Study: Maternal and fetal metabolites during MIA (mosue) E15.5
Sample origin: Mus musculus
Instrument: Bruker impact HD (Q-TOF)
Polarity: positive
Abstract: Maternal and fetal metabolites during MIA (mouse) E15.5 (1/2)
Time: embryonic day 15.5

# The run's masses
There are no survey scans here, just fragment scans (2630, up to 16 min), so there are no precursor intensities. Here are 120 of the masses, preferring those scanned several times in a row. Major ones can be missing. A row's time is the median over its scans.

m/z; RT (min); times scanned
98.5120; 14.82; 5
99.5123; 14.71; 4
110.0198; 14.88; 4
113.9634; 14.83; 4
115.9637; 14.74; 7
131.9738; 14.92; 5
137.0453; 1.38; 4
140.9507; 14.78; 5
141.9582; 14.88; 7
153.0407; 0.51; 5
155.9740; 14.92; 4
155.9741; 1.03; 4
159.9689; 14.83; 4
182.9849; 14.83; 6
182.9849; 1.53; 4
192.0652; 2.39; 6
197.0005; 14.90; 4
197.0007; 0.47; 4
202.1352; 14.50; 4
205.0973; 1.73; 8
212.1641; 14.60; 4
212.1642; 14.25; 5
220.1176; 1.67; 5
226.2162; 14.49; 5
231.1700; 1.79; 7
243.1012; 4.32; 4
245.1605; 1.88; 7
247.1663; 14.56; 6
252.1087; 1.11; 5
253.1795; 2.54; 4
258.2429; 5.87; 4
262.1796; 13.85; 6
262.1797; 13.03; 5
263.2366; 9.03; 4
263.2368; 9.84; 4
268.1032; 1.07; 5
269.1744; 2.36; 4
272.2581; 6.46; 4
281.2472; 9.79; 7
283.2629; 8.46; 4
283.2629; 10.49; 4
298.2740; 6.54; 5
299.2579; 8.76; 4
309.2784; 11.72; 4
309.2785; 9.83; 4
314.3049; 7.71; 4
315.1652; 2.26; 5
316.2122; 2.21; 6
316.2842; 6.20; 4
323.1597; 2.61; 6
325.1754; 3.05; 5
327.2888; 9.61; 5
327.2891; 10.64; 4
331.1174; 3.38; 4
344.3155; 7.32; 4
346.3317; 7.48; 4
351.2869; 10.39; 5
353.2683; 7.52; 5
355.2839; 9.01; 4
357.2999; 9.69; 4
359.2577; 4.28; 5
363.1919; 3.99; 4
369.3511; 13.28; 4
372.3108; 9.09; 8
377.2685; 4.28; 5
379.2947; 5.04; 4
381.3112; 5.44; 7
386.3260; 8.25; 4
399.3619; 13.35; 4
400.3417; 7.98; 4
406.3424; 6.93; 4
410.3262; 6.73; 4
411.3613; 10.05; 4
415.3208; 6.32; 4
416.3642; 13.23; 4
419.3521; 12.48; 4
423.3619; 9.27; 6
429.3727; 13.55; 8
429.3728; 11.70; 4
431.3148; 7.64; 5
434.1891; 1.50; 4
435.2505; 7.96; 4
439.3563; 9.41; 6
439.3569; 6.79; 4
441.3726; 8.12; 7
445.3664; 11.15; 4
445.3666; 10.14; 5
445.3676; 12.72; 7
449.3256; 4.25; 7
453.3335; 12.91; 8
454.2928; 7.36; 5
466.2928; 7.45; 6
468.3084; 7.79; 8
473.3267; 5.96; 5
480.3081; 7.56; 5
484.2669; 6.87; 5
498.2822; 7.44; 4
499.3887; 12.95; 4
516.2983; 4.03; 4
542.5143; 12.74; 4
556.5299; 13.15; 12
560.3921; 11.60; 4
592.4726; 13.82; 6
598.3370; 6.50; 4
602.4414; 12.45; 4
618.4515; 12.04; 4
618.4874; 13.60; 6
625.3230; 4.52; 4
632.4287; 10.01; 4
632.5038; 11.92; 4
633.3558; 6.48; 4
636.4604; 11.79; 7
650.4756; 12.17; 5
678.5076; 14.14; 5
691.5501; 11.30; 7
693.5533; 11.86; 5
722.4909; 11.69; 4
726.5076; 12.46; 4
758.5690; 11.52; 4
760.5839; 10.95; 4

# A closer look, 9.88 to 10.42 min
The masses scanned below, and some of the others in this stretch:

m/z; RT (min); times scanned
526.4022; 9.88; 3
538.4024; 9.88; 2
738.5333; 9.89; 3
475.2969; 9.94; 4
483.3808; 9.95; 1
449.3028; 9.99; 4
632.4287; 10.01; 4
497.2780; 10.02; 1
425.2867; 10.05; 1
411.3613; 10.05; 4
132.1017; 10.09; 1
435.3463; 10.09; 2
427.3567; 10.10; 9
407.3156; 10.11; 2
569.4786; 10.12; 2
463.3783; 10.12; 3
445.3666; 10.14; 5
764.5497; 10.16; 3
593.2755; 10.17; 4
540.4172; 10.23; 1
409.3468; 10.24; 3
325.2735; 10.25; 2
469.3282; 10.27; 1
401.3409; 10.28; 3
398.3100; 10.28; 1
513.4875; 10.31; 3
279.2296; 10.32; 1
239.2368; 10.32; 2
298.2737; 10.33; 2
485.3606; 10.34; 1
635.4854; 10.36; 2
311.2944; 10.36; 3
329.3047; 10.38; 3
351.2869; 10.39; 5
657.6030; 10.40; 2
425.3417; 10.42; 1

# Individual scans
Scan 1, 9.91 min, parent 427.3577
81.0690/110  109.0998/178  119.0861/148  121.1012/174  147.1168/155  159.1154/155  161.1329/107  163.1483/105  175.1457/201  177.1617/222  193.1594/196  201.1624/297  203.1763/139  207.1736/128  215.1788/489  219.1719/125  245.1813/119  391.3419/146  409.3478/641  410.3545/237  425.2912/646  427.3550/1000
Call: Best ion formula, uncertain: C29H47O2+. This scan alone may not settle the call.

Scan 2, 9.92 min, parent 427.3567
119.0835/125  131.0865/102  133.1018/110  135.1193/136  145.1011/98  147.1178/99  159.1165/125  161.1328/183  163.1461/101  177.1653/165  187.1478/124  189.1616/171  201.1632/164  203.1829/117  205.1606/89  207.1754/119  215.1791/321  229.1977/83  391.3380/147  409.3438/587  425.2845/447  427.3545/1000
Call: Best ion formula, uncertain: C29H47O2+. This scan alone may not settle the call.

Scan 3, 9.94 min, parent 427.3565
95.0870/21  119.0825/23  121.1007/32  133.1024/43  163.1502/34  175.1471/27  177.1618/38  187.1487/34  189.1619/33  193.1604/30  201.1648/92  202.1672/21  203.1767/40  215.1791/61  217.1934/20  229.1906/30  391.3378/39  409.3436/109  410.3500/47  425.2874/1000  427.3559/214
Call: Best ion formula, uncertain: C29H47O2+. This scan alone may not settle the call. Much of the strong signal is not assigned to this ion.

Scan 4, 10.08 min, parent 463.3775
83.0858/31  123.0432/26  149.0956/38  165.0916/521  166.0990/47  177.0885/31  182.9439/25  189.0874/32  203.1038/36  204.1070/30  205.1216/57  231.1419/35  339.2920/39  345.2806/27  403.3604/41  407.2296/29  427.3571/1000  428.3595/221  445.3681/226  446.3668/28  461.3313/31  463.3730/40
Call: Best ion formula, uncertain: C29H51O4+. This ion alone may not settle the call.
Peak assignments:
  463.3730 precursor
  445.3681 C29H49O3+
  427.3571 C29H47O2+
  205.1216 C13H17O2+
  165.0916 C10H13O2+

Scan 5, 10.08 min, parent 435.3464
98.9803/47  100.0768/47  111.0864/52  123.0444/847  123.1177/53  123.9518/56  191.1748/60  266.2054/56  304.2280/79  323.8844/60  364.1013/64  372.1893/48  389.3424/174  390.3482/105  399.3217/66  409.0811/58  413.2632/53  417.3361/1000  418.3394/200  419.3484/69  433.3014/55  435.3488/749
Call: Precursor loses H2O to 417.3361. Low-mass fragments fit 123.0444 C7H7O2+.

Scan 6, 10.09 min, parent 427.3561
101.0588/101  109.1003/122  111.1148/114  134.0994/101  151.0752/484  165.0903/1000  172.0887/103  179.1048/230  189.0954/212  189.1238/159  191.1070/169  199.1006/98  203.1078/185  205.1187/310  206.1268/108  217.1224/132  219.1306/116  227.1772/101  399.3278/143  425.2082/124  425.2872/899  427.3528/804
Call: Low-mass fragments fit 151.0752 C9H11O2+.

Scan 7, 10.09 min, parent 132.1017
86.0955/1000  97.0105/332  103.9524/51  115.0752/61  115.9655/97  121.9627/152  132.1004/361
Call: C6H14NO2+; most likely C6H13NO2 as [M+H]+. No structure assigned. Class: Carboxylic acids and derivatives.
Peak assignments:
  132.1004 precursor
  115.0752 C6H11O2+
  86.0955 C5H12N+
Candidates for C6H13NO2 [M+H]+, with the chance of each:
  Leucine, CC(C)CC(N)C(=O)O (34%)
  Isoleucine, CCC(C)C(N)C(=O)O (6%)
  something else (60%)

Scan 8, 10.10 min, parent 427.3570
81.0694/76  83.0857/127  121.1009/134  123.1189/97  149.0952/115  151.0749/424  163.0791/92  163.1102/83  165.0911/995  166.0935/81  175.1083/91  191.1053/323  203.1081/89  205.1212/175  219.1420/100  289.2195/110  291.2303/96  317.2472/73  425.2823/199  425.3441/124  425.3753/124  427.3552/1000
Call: C29H47O2+; most likely C29H46O2 as [M+H]+. No structure assigned. Class: Prenol lipids.
Peak assignments:
  427.3552 precursor
  317.2472 C21H33O2+
  291.2303 C19H31O2+
  205.1212 C13H17O2+
  165.0911 C10H13O2+
  151.0749 C9H11O2+
  149.0952 C10H13O+
  121.1009 C9H13+
  83.0857 C6H11+
  81.0694 C6H9+
Candidates for C29H46O2 [M+H]+, with the chance of each:
  CC(C)=CCCC(C)=CCCC(C)CCCC1(C)CCc2c(C)c(O)c(C)c(C)c2O1 (20%)
  CCCCCC=CCC=CCCCCCCCC1(C)CCc2cc(O)c(C)c(C)c2O1 (16%)
  C=CC(C(C)CCC=C(C)CCCC(C)C)C1(C)CCc2c(C)c(O)c(C)c(C)c2O1 (5%)
  something else (59%)

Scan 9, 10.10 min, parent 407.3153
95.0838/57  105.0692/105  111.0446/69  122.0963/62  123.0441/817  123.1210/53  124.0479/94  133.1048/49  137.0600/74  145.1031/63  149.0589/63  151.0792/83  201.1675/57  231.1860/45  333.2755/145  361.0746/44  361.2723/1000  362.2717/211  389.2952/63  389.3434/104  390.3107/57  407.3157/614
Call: Precursor loses C2H6O to 361.2723. Low-mass fragments fit 137.0600 C8H9O2+, 123.0441 C7H7O2+, 122.0963 C8H12N+, 105.0692 C8H9+.

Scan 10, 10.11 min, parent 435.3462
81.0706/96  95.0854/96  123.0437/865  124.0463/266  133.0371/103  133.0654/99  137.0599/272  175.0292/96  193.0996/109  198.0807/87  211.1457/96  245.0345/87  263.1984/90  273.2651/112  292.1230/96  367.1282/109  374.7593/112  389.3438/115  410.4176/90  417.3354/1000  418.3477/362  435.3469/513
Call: C27H47O4+; most likely C27H46O4 as [M+H]+. No structure assigned.
Peak assignments:
  435.3469 precursor
  417.3354 C27H45O3+
  137.0599 C8H9O2+
  133.0654 C9H9O+
  123.0437 C7H7O2+
  95.0854 C7H11+
  81.0706 C6H9+
Candidates for C27H46O4 [M+H]+, with the chance of each:
  O=C(O)CCCCCCCCCCCCCCCCCCCCc1ccc(O)c(O)c1 (in silico) (10%)
  something else (90%)

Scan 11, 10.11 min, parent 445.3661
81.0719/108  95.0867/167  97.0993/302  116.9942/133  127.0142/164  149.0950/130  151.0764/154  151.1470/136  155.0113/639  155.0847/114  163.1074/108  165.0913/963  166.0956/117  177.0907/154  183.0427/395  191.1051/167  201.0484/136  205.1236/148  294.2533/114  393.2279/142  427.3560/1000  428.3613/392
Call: Best ion formula, uncertain: C29H49O3+. This scan alone may not settle the call.

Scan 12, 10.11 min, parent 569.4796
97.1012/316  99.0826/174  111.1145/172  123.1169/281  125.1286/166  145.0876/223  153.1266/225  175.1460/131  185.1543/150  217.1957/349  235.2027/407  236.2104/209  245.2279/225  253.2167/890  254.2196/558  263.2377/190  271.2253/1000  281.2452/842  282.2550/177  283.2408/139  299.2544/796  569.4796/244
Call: Low-mass fragments fit 123.1169 C9H15+, 97.1012 C7H13+.

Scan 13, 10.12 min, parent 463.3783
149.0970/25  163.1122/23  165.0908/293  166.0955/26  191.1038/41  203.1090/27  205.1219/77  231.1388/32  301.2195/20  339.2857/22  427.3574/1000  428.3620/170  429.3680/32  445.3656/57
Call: Tentatively Cc1c(C)c2c(c(C)c1O)CCC(C)(CCCC(C)CCCC(C)(O)CCCC(C)(C)O)O2 or a related isomer (C29H50O4, [M+H]+). Class: Prenol lipids.
Peak assignments:
  445.3656 C29H49O3+
  427.3574 C29H47O2+
  205.1219 C13H17O2+
  165.0908 C10H13O2+
Candidates for C29H50O4 [M+H]+, with the chance of each:
  Cc1c(C)c2c(c(C)c1O)CCC(C)(CCCC(C)CCCC(C)(O)CCCC(C)(C)O)O2 (37%)
  CC1=C(C)C(=O)C(CCC(C)(O)CCCC(C)CCCC(C)CCCC(C)(C)O)=C(C)C1=O (10%)
  Cc1c(C)c2c(c(C)c1O)CCC(C)(CCCC(C)CC(O)CC(C)CCCC(C)(C)O)O2 (9%)
  Cc1c(C)c2c(c(C)c1O)CC(O)C(C)(CCCC(C)CCCC(C)CCCC(C)CO)O2 (in silico) (4%)
  something else (40%)

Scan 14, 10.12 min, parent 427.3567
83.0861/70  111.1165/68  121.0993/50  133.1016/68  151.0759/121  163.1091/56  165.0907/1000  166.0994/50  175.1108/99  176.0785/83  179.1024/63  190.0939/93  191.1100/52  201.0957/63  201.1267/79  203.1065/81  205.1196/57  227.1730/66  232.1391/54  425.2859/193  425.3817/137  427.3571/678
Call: C29H47O2+; most likely C29H46O2 as [M+H]+. No structure assigned. Class: Prenol lipids.
Peak assignments:
  427.3571 precursor
  203.1065 C13H15O2+
  201.1267 C14H17O+
  175.1108 C12H15O+
  165.0907 C10H13O2+
  151.0759 C9H11O2+
  133.1016 C10H13+
  111.1165 C8H15+
  83.0861 C6H11+
Candidates for C29H46O2 [M+H]+, with the chance of each:
  CC(C)=CCCC(C)=CCCC(C)CCCC1(C)CCc2c(C)c(O)c(C)c(C)c2O1 (38%)
  Cc1c(C)c2c(c(C)c1O)CCC(C)(CCCC(C)CC=CC(C)C=CCC(C)C)O2 (4%)
  something else (58%)

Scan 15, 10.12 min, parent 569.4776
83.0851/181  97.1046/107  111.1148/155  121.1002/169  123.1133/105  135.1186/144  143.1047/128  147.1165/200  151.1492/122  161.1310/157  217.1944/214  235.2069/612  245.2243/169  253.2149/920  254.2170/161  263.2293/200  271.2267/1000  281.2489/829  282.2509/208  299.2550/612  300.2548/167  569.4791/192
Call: Low-mass fragments fit 147.1165 C11H15+, 83.0851 C6H11+.

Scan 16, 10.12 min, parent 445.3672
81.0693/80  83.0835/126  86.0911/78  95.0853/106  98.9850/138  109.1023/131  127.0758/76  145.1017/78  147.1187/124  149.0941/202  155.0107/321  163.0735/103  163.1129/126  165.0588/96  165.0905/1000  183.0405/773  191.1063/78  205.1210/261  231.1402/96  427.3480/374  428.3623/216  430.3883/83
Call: Appears at about the same time as scan 13, and together they fit one molecule, C29H50O4, as [M+H]+ there and [M+H-H2O]+ here. So this ion is probably C29H49O3+.

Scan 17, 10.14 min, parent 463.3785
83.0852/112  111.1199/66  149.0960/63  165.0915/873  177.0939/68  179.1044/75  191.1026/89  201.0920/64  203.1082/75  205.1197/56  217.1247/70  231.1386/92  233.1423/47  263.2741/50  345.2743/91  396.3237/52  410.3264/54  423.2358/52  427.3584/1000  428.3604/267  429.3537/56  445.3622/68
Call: Best ion formula, uncertain: C29H51O4+. This ion alone may not settle the call.

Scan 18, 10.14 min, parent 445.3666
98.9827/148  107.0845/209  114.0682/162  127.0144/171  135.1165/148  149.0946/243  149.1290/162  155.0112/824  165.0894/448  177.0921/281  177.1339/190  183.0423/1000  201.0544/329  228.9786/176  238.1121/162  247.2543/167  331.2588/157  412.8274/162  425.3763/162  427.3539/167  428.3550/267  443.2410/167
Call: Comes out with scan 13, and the two masses fit one molecule, C29H50O4, as [M+H]+ there and [M+H-H2O]+ here. The ion is then C29H49O3+.

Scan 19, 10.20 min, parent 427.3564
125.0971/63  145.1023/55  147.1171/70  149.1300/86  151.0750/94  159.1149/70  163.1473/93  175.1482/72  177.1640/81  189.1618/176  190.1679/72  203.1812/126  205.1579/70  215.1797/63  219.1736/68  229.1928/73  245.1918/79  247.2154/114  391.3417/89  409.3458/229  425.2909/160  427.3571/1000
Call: Ion formula C29H47O2+; adduct and structure open.

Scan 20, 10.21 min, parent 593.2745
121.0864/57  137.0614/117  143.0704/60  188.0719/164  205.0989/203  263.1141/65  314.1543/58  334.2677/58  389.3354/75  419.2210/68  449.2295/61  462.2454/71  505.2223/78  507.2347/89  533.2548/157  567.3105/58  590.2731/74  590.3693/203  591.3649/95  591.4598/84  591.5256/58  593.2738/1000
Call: Best ion formula, uncertain: C35H37N4O5+. This scan alone may not settle the call.

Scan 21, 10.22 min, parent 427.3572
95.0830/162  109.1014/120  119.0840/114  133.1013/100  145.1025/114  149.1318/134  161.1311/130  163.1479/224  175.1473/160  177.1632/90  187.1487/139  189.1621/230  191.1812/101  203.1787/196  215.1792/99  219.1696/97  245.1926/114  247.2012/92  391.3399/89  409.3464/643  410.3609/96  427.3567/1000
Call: Ion formula C29H47O2+; adduct and structure open.
Peak assignments:
  427.3567 precursor
  409.3464 C29H45O+
  215.1792 C16H23+
  203.1787 C15H23+
  187.1487 C14H19+
  177.1632 C13H21+
  175.1473 C13H19+
  163.1479 C12H19+
  149.1318 C11H17+
  133.1013 C10H13+
  109.1014 C8H13+

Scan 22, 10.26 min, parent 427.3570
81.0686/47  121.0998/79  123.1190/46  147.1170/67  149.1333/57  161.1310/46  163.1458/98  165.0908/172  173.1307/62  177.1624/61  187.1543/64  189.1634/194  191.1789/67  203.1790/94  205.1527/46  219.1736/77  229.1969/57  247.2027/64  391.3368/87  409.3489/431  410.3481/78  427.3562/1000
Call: Best ion formula, uncertain: C29H47O2+. This scan alone may not settle the call.

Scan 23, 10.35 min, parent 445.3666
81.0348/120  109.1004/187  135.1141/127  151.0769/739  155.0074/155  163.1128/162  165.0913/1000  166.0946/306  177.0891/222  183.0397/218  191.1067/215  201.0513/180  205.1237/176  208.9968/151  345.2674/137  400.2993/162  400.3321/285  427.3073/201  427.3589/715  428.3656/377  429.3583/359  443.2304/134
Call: This mass peaks at the same time as that of scan 13, and the two masses fit one molecule, C29H50O4, as [M+H]+ there and [M+H-H2O]+ here. That would make the ion C29H49O3+.

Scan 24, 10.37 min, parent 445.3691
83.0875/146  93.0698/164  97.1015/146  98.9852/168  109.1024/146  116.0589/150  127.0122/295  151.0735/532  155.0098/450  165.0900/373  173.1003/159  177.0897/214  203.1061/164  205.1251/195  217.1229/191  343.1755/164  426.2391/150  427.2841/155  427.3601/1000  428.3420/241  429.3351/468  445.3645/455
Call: This mass peaks at the same time as that of scan 13, and together they fit one molecule, C29H50O4, as [M+H]+ there and [M+H-H2O]+ here. So this ion is probably C29H49O3+.

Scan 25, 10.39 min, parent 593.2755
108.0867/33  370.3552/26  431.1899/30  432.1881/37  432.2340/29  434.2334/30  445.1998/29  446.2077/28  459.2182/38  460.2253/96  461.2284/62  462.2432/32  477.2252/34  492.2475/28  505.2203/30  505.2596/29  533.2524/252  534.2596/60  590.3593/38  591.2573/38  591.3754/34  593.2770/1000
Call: Best ion formula, uncertain: C35H37N4O5+. Class: Tetrapyrroles and derivatives.
Peak assignments:
  593.2770 precursor
  534.2596 C33H34N4O3+•
  533.2524 C33H33N4O3+
  505.2596 C32H33N4O2+
  477.2252 C27H31N3O5+•
  462.2432 C32H32NO2+
  461.2284 C27H31N3O4+•
  460.2253 C32H30NO2+
  459.2182 C30H27N4O+
  446.2077 C26H28N3O4+
  445.1998 C28H29O5+
  434.2334 C27H32NO4+

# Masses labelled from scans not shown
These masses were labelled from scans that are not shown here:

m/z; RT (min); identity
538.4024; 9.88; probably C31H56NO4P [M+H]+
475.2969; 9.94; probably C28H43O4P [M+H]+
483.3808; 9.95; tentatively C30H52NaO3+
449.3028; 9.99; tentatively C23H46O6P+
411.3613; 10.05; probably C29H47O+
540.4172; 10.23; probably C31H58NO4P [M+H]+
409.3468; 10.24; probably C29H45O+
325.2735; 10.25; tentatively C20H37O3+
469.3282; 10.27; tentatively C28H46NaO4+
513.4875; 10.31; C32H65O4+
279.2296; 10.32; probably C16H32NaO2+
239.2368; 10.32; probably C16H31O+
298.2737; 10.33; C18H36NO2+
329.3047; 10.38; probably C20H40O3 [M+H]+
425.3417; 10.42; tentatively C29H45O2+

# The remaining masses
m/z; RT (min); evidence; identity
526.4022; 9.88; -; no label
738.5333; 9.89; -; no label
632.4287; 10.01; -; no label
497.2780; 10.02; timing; probably [M+Na]+ of the molecule that gives 475.2969 (C28H43O4P)
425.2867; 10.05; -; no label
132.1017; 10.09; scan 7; probably C6H13NO2 [M+H]+
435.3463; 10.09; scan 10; probably C27H46O4 [M+H]+
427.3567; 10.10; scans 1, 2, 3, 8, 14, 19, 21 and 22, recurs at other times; probably C29H46O2 [M+H]+ (perhaps background, or a peak's tail)
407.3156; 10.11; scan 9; no label
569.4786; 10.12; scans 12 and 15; no label
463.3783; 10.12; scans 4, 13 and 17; tentatively Cc1c(C)c2c(c(C)c1O)CCC(C)(CCCC(C)CCCC(C)(O)CCCC(C)(C)O)O2 or an isomer, C29H50O4 [M+H]+
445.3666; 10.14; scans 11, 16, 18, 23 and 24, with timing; probably [M+H-H2O]+ of the molecule that gives 463.3783 (C29H50O4)
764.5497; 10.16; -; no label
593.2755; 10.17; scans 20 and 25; tentatively C35H37N4O5+
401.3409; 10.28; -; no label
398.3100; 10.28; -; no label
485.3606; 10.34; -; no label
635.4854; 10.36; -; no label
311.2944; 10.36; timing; probably [M+H-H2O]+ of the molecule that gives 329.3047 (C20H40O3)
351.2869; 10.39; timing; probably [M+Na]+ of the molecule that gives 329.3047 (C20H40O3)
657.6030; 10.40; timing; probably [2M+H]+ of the molecule that gives 329.3047 (C20H40O3)

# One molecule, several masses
- At 9.94 min, 2 masses probably come from one molecule, C28H43O4P: 475.2969 [M+H]+ and 497.2780 [M+Na]+.
- At 10.12 min, 2 masses probably come from one molecule, tentatively Cc1c(C)c2c(c(C)c1O)CCC(C)(CCCC(C)CCCC(C)(O)CCCC(C)(C)O)O2 or an isomer (C29H50O4): 463.3783 [M+H]+ and 445.3666 [M+H-H2O]+.
- At 10.38 min, 4 masses probably come from one molecule, C20H40O3: 329.3047 [M+H]+, 351.2869 [M+Na]+, 311.2944 [M+H-H2O]+ and 657.6030 [2M+H]+.